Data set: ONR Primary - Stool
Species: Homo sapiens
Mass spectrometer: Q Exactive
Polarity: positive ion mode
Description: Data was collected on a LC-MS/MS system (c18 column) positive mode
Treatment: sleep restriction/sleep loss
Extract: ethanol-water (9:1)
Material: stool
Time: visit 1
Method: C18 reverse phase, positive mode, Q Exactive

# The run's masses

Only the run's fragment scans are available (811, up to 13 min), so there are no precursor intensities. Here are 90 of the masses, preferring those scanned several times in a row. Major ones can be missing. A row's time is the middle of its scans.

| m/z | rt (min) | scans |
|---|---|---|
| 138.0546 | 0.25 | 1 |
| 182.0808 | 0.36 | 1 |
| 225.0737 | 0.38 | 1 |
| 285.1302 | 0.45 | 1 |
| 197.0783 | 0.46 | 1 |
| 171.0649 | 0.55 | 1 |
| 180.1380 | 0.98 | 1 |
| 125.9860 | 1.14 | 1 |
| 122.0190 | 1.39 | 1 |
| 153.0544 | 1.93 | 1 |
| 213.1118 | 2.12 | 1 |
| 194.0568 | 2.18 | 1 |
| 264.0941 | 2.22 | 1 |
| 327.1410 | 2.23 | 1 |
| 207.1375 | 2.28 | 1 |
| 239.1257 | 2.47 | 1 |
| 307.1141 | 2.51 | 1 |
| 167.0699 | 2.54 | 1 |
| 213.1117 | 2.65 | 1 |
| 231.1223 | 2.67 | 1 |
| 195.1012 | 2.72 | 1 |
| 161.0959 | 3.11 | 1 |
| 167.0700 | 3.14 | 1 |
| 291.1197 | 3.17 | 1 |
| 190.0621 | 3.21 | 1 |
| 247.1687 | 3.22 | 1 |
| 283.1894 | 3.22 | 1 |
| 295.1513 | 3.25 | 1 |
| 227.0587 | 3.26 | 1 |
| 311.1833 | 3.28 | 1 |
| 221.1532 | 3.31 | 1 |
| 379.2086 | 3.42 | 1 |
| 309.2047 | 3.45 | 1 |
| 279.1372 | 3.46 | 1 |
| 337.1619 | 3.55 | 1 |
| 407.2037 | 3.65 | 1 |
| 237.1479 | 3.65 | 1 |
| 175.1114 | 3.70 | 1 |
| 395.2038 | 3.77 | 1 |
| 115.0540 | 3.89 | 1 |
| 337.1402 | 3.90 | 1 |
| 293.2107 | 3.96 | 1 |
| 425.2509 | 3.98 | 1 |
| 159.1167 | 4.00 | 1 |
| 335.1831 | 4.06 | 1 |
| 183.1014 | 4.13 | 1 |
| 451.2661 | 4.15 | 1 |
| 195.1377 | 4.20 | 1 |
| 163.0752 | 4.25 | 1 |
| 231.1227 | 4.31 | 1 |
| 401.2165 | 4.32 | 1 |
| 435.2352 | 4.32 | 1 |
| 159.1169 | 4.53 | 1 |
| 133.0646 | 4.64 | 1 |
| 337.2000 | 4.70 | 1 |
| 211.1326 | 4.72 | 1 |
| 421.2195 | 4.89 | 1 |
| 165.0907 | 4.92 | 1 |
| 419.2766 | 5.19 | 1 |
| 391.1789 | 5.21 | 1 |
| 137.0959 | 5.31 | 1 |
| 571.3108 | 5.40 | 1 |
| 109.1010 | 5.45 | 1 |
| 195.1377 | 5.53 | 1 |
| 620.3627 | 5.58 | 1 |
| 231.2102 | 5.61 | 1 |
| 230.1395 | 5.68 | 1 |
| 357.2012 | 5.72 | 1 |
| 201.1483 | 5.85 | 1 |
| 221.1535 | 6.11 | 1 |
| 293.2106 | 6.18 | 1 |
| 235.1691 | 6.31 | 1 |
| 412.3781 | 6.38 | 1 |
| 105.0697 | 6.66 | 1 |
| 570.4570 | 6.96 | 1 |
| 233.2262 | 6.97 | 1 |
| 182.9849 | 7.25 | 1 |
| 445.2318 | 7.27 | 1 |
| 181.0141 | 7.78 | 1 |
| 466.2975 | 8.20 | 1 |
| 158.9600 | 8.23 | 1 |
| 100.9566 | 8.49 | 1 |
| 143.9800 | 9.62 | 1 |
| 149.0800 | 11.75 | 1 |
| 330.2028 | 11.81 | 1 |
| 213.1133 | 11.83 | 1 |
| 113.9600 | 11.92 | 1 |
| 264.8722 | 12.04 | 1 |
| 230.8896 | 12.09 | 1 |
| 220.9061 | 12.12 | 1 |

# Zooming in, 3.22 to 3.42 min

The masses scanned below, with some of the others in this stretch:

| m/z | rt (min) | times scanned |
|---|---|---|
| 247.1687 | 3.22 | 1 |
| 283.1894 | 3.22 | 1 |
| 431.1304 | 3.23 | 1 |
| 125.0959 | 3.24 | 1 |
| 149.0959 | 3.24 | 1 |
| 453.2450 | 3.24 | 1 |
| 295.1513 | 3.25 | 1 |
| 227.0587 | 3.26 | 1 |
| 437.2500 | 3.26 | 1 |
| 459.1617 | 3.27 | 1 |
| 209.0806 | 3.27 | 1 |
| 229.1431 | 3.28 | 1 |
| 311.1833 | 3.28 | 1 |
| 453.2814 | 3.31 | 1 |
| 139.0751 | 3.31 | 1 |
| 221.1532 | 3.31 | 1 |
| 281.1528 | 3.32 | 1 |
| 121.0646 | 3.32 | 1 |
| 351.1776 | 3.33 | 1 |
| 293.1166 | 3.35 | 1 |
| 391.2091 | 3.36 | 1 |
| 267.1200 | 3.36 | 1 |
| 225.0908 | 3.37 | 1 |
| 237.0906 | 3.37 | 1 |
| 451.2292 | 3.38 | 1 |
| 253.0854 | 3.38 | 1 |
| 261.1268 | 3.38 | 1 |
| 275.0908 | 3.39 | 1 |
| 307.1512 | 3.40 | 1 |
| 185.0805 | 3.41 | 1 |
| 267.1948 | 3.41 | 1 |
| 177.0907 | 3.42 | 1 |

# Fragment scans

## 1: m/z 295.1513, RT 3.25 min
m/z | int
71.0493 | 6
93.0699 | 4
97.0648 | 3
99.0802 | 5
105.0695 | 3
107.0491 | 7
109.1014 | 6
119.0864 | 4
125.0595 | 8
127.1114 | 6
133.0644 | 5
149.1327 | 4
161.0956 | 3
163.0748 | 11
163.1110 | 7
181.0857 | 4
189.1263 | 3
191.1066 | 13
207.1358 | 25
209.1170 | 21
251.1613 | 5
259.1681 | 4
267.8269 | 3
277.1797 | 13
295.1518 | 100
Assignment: C14H24NaO5+; most likely C14H24O5 as [M+Na]+. No structure assigned. This scan alone may not settle the call.
Peaks:
- 71.0493 C4H7O+
- 93.0699 C7H9+
- 97.0648 C6H9O+
- 99.0802 C6H11O+
- 105.0695 C8H9+
- 107.0491 C7H7O+
- 109.1014 C8H13+
- 119.0864 C9H11+
- 125.0595 C7H9O2+
- 127.1114 C8H15O+
- 133.0644 C9H9O+
- 149.1327 C11H17+
- 161.0956 C11H13O+
- 163.1110 C11H15O+
- 181.0857 C10H13O3+
- 189.1263 C13H17O+
- 191.1066 C12H15O2+
- 207.1358 C11H20NaO2+ (C3H4O3 lost)
- 209.1170 C12H17O3+
- 251.1613 C13H24NaO3+ (CO2 lost)
- 295.1518 C14H24NaO5+ precursor

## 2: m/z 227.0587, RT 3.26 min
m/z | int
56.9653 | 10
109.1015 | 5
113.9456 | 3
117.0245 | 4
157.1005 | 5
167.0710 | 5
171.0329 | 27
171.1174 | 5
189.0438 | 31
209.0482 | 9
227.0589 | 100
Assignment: Precursor loses H2O to 209.0482.

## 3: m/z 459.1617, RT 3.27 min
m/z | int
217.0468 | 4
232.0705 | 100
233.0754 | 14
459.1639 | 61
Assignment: C22H28NaO9+; most likely C22H28O9 as [M+Na]+. No structure assigned.
Peaks:
- 217.0468 C10H10NaO4+
- 232.0705 C11H13NaO4+•
- 459.1639 C22H28NaO9+ precursor
Possible structures for C22H28O9 [M+Na]+ (probability):
- COc1cc(C(O)C(CO)Oc2c(OC)cc(C=CCO)cc2OC)cc(OC)c1O 0.49
- something else 0.51

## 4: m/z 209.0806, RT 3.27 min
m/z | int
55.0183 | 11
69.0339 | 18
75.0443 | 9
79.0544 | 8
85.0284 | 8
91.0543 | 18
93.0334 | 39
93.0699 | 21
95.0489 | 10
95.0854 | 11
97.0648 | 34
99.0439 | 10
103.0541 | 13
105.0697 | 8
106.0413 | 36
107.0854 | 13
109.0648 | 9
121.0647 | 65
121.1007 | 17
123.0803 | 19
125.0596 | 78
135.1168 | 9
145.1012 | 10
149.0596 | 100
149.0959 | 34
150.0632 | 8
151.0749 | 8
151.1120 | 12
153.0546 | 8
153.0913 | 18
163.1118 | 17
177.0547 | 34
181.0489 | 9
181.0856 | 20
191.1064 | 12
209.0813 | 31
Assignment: The ion is C11H13O4+.
Peaks:
- 55.0183 C3H3O+
- 69.0339 C4H5O+
- 75.0443 C3H7O2+
- 79.0544 C6H7+
- 85.0284 C4H5O2+
- 91.0543 C7H7+
- 93.0334 C6H5O+
- 93.0699 C7H9+
- 95.0489 C6H7O+
- 95.0854 C7H11+
- 97.0648 C6H9O+
- 99.0439 C5H7O2+
- 103.0541 C8H7+
- 105.0697 C8H9+
- 106.0413 C7H6O+•
- 107.0854 C8H11+
- 109.0648 C7H9O+
- 121.0647 C8H9O+ (C3H4O3 lost)
- 121.1007 C9H13+ (C2O4 lost)
- 123.0803 C8H11O+ (C3H2O3 lost)
- 125.0596 C7H9O2+ (C4H4O2 lost)
- 149.0596 C9H9O2+ (C2H4O2 lost)
- 151.0749 C9H11O2+ (C2H2O2 lost)
- 153.0546 C8H9O3+ (C3H4O lost)
- 153.0913 C9H13O2+ (C2O2 lost)
- 177.0547 C10H9O3+ (CH4O lost)
- 181.0489 C9H9O4+ (C2H4 lost)
- 181.0856 C10H13O3+ (CO lost)
- 209.0813 C11H13O4+ precursor

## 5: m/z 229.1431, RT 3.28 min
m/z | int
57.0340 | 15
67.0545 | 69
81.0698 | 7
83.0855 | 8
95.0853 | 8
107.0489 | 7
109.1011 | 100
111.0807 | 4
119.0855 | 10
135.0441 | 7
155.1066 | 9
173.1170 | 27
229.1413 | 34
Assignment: C12H21O4+; most likely C12H20O4 as [M+H]+. No structure assigned.
Peaks:
- 57.0340 C3H5O+
- 67.0545 C5H7+
- 81.0698 C6H9+
- 83.0855 C6H11+
- 95.0853 C7H11+
- 107.0489 C7H7O+
- 109.1011 C8H13+
- 111.0807 C7H11O+
- 119.0855 C9H11+
- 155.1066 C9H15O2+ (C3H6O2 lost)
- 173.1170 C9H17O3+ (C3H4O lost)
- 229.1413 C12H21O4+ precursor

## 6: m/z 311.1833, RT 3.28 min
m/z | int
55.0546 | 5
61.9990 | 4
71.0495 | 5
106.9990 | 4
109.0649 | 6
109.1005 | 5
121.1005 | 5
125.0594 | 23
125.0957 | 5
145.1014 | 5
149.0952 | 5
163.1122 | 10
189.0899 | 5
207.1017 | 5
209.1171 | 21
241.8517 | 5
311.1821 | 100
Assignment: Small ions: 145.1014 C11H13+, 125.0957 C8H13O+, 125.0594 C7H9O2+, 109.1005 C8H13+, 109.0649 C7H9O+, 71.0495 C4H7O+, 55.0546 C4H7+.

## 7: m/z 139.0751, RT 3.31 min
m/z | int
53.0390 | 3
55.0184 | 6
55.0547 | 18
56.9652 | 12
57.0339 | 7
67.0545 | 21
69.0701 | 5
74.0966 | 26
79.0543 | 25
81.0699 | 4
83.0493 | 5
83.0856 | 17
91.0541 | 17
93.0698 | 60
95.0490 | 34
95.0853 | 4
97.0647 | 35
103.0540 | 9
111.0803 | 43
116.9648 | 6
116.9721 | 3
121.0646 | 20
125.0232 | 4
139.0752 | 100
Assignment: The ion is C8H11O2+.
Peaks:
- 53.0390 C4H5+ (C4H6O2 lost)
- 55.0184 C3H3O+ (C5H8O lost)
- 55.0547 C4H7+ (C4H4O2 lost)
- 57.0339 C3H5O+ (C5H6O lost)
- 67.0545 C5H7+ (C3H4O2 lost)
- 69.0701 C5H9+ (C3H2O2 lost)
- 79.0543 C6H7+ (C2H4O2 lost)
- 81.0699 C6H9+ (C2H2O2 lost)
- 83.0493 C5H7O+ (C3H4O lost)
- 83.0856 C6H11+ (C2O2 lost)
- 91.0541 C7H7+ (CH4O2 lost)
- 93.0698 C7H9+ (CH2O2 lost)
- 95.0490 C6H7O+ (C2H4O lost)
- 95.0853 C7H11+ (CO2 lost)
- 97.0647 C6H9O+ (C2H2O lost)
- 103.0540 C8H7+ (2 H2O lost)
- 111.0803 C7H11O+ (CO lost)
- 121.0646 C8H9O+ (H2O lost)
- 139.0752 C8H11O2+ precursor

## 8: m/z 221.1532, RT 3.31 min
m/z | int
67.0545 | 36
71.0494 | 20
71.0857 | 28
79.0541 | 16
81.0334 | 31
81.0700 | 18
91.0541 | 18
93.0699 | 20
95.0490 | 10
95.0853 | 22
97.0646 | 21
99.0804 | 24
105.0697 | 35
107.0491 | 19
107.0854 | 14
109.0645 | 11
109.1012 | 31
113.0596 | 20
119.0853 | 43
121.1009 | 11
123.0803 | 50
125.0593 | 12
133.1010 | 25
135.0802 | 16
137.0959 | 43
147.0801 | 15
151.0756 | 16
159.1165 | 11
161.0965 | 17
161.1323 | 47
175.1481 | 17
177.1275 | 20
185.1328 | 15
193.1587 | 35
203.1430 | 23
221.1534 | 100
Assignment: The ion is C14H21O2+.
Peaks:
- 67.0545 C5H7+
- 71.0494 C4H7O+
- 71.0857 C5H11+
- 79.0541 C6H7+
- 81.0334 C5H5O+
- 81.0700 C6H9+
- 91.0541 C7H7+
- 93.0699 C7H9+
- 95.0490 C6H7O+
- 95.0853 C7H11+
- 97.0646 C6H9O+
- 99.0804 C6H11O+
- 105.0697 C8H9+
- 107.0491 C7H7O+
- 107.0854 C8H11+
- 109.0645 C7H9O+
- 109.1012 C8H13+
- 113.0596 C6H9O2+
- 119.0853 C9H11+
- 121.1009 C9H13+
- 123.0803 C8H11O+ (C6H10O lost)
- 125.0593 C7H9O2+ (C7H12 lost)
- 133.1010 C10H13+ (C4H8O2 lost)
- 135.0802 C9H11O+ (C5H10O lost)
- 137.0959 C9H13O+ (C5H8O lost)
- 147.0801 C10H11O+ (C4H10O lost)
- 151.0756 C9H11O2+ (C5H10 lost)
- 159.1165 C12H15+ (C2H6O2 lost)
- 161.0965 C11H13O+ (C3H8O lost)
- 161.1323 C12H17+ (C2H4O2 lost)
- 175.1481 C13H19+ (CH2O2 lost)
- 177.1275 C12H17O+ (C2H4O lost)
- 185.1328 C14H17+ (2 H2O lost)
- 193.1587 C13H21O+ (CO lost)
- 203.1430 C14H19O+ (H2O lost)
- 221.1534 C14H21O2+ precursor

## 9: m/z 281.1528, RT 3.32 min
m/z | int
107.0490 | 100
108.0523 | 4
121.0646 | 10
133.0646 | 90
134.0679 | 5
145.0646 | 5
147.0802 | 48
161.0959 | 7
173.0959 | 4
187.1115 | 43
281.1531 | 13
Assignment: The ion is C19H21O2+.
Peaks:
- 107.0490 C7H7O+
- 121.0646 C8H9O+
- 133.0646 C9H9O+
- 145.0646 C10H9O+
- 147.0802 C10H11O+
- 161.0959 C11H13O+
- 173.0959 C12H13O+
- 187.1115 C13H15O+ (C6H6O lost)
- 281.1531 C19H21O2+ precursor

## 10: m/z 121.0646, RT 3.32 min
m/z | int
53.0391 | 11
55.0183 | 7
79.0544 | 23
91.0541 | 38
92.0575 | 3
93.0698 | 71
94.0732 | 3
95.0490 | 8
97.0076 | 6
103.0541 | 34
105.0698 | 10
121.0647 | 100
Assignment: The ion is C8H9O+. Class: Benzene and substituted derivatives.
Peaks:
- 53.0391 C4H5+ (C4H4O lost)
- 55.0183 C3H3O+ (C5H6 lost)
- 79.0544 C6H7+ (C2H2O lost)
- 91.0541 C7H7+ (CH2O lost)
- 93.0698 C7H9+ (CO lost)
- 95.0490 C6H7O+ (C2H2 lost)
- 103.0541 C8H7+ (H2O lost)
- 121.0647 C8H9O+ precursor

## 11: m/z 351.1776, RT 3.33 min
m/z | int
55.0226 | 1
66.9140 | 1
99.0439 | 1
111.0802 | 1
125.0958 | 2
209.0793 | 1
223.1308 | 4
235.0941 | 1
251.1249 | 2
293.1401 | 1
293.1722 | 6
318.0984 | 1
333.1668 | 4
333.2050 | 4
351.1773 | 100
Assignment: C17H28NaO6+; most likely C17H28O6 as [M+Na]+. No structure assigned.
Peaks:
- 99.0439 C5H7O2+
- 111.0802 C7H11O+
- 125.0958 C8H13O+
- 209.0793 C9H14NaO4+
- 223.1308 C11H20NaO3+
- 235.0941 C11H16NaO4+
- 251.1249 C12H20NaO4+
- 293.1722 C15H26NaO4+ (C2H2O2 lost)
- 333.1668 C17H26NaO5+ (H2O lost)
- 351.1773 C17H28NaO6+ precursor

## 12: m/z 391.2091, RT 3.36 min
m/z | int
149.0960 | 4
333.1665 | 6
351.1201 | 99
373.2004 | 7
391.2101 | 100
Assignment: Tentative composition C20H32NaO6+. This scan alone may not settle the call.

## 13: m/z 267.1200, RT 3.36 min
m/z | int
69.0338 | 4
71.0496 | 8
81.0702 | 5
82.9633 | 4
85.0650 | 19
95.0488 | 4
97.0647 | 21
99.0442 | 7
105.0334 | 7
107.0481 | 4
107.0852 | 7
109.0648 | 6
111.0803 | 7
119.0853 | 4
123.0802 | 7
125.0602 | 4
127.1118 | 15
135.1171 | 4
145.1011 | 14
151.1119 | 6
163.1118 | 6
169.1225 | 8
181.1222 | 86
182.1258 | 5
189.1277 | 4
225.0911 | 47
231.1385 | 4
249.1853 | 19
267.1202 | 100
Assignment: C12H20NaO5+; most likely C12H20O5 as [M+Na]+. No structure assigned. This scan alone may not settle the call.
Peaks:
- 69.0338 C4H5O+
- 71.0496 C4H7O+
- 81.0702 C6H9+
- 85.0650 C5H9O+
- 95.0488 C6H7O+
- 97.0647 C6H9O+
- 99.0442 C5H7O2+
- 105.0334 C7H5O+
- 107.0481 C7H7O+
- 107.0852 C8H11+
- 109.0648 C7H9O+
- 111.0803 C7H11O+
- 119.0853 C9H11+
- 123.0802 C8H11O+
- 125.0602 C7H9O2+
- 127.1118 C8H15O+
- 135.1171 C10H15+
- 145.1011 C11H13+
- 151.1119 C10H15O+
- 163.1118 C11H15O+
- 169.1225 C10H17O2+ (C2H3NaO3 lost)
- 181.1222 C11H17O2+ (CH3NaO3 lost)
- 267.1202 C12H20NaO5+ precursor

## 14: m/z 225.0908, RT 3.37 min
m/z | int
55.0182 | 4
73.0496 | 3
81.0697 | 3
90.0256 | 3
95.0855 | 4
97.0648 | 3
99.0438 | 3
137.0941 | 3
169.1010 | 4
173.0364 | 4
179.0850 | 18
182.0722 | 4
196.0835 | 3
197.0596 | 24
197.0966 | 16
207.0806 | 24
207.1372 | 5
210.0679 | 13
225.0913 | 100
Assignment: The ion is C15H13O2+.
Peaks:
- 55.0182 C3H3O+
- 99.0438 C5H7O2+
- 169.1010 C13H13+ (C2O2 lost)
- 179.0850 C14H11+ (CH2O2 lost)
- 182.0722 C13H10O+•
- 197.0596 C13H9O2+ (C2H4 lost)
- 197.0966 C14H13O+ (CO lost)
- 207.0806 C15H11O+ (H2O lost)
- 210.0679 C14H10O2+•
- 225.0913 C15H13O2+ precursor

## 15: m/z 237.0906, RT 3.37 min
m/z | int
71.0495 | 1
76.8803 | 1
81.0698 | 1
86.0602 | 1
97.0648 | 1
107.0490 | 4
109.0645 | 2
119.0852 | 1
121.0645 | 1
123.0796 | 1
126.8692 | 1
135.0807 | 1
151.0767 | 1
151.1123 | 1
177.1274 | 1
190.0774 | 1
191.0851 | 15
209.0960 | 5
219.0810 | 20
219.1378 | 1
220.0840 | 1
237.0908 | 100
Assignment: The ion is C16H13O2+.
Peaks:
- 71.0495 C4H7O+
- 107.0490 C7H7O+
- 121.0645 C8H9O+
- 191.0851 C15H11+ (CH2O2 lost)
- 209.0960 C15H13O+ (CO lost)
- 219.0810 C16H11O+ (H2O lost)
- 237.0908 C16H13O2+ precursor

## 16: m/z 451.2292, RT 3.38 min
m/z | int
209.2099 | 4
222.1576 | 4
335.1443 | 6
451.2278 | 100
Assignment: Tentative composition C22H36NaO8+. This scan alone may not settle the call.

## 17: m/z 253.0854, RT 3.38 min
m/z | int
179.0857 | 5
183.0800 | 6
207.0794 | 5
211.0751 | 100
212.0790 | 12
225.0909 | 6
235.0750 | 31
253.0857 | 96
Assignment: The ion is C16H13O3+.
Peaks:
- 179.0857 C14H11+ (C2H2O3 lost)
- 183.0800 C13H11O+ (C3H2O2 lost)
- 207.0794 C15H11O+ (CH2O2 lost)
- 211.0751 C14H11O2+ (C2H2O lost)
- 225.0909 C15H13O2+ (CO lost)
- 235.0750 C16H11O2+ (H2O lost)
- 253.0857 C16H13O3+ precursor

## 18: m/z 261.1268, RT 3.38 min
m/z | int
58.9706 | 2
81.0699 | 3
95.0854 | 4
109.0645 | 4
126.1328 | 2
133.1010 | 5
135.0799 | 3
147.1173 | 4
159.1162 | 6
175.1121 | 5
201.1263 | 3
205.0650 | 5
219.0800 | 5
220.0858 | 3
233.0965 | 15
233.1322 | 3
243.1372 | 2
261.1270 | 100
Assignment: Tentative composition C19H17O+.
Peaks:
- 81.0699 C6H9+
- 95.0854 C7H11+
- 109.0645 C7H9O+
- 135.0799 C9H11O+
- 205.0650 C15H9O+ (C4H8 lost)
- 219.0800 C16H11O+ (C3H6 lost)
- 233.0965 C17H13O+ (C2H4 lost)
- 233.1322 C18H17+ (CO lost)
- 261.1270 C19H17O+ precursor

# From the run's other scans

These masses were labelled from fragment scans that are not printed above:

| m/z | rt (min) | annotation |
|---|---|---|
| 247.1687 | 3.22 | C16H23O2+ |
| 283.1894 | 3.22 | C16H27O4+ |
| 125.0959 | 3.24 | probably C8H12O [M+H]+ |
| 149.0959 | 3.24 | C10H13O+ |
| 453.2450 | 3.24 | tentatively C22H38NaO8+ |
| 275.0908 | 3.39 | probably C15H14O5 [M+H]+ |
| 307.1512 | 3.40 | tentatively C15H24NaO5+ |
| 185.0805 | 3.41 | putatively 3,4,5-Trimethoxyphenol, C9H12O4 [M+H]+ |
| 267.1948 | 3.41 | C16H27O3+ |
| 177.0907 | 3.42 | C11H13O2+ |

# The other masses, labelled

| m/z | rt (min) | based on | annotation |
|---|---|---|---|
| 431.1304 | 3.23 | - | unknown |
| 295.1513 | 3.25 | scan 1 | probably C14H24O5 [M+Na]+ |
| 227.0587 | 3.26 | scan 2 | unknown |
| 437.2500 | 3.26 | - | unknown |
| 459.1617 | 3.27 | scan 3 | probably C22H28O9 [M+Na]+ |
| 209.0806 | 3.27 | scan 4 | C11H13O4+ |
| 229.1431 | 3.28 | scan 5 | probably C12H20O4 [M+H]+ |
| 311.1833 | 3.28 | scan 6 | unknown |
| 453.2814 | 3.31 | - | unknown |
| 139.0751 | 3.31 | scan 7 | C8H11O2+ |
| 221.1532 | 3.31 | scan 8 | C14H21O2+ |
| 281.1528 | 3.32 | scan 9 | C19H21O2+ |
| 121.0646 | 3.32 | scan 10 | C8H9O+ |
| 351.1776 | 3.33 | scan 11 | probably C17H28O6 [M+Na]+ |
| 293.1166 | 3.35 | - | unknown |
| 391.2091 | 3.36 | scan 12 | tentatively C20H32NaO6+ |
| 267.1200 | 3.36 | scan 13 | probably C12H20O5 [M+Na]+ |
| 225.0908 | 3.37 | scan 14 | C15H13O2+ |
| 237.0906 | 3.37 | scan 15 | C16H13O2+ |
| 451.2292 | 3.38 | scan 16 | tentatively C22H36NaO8+ |
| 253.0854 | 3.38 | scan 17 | C16H13O3+ |
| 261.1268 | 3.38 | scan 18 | tentatively C19H17O+ |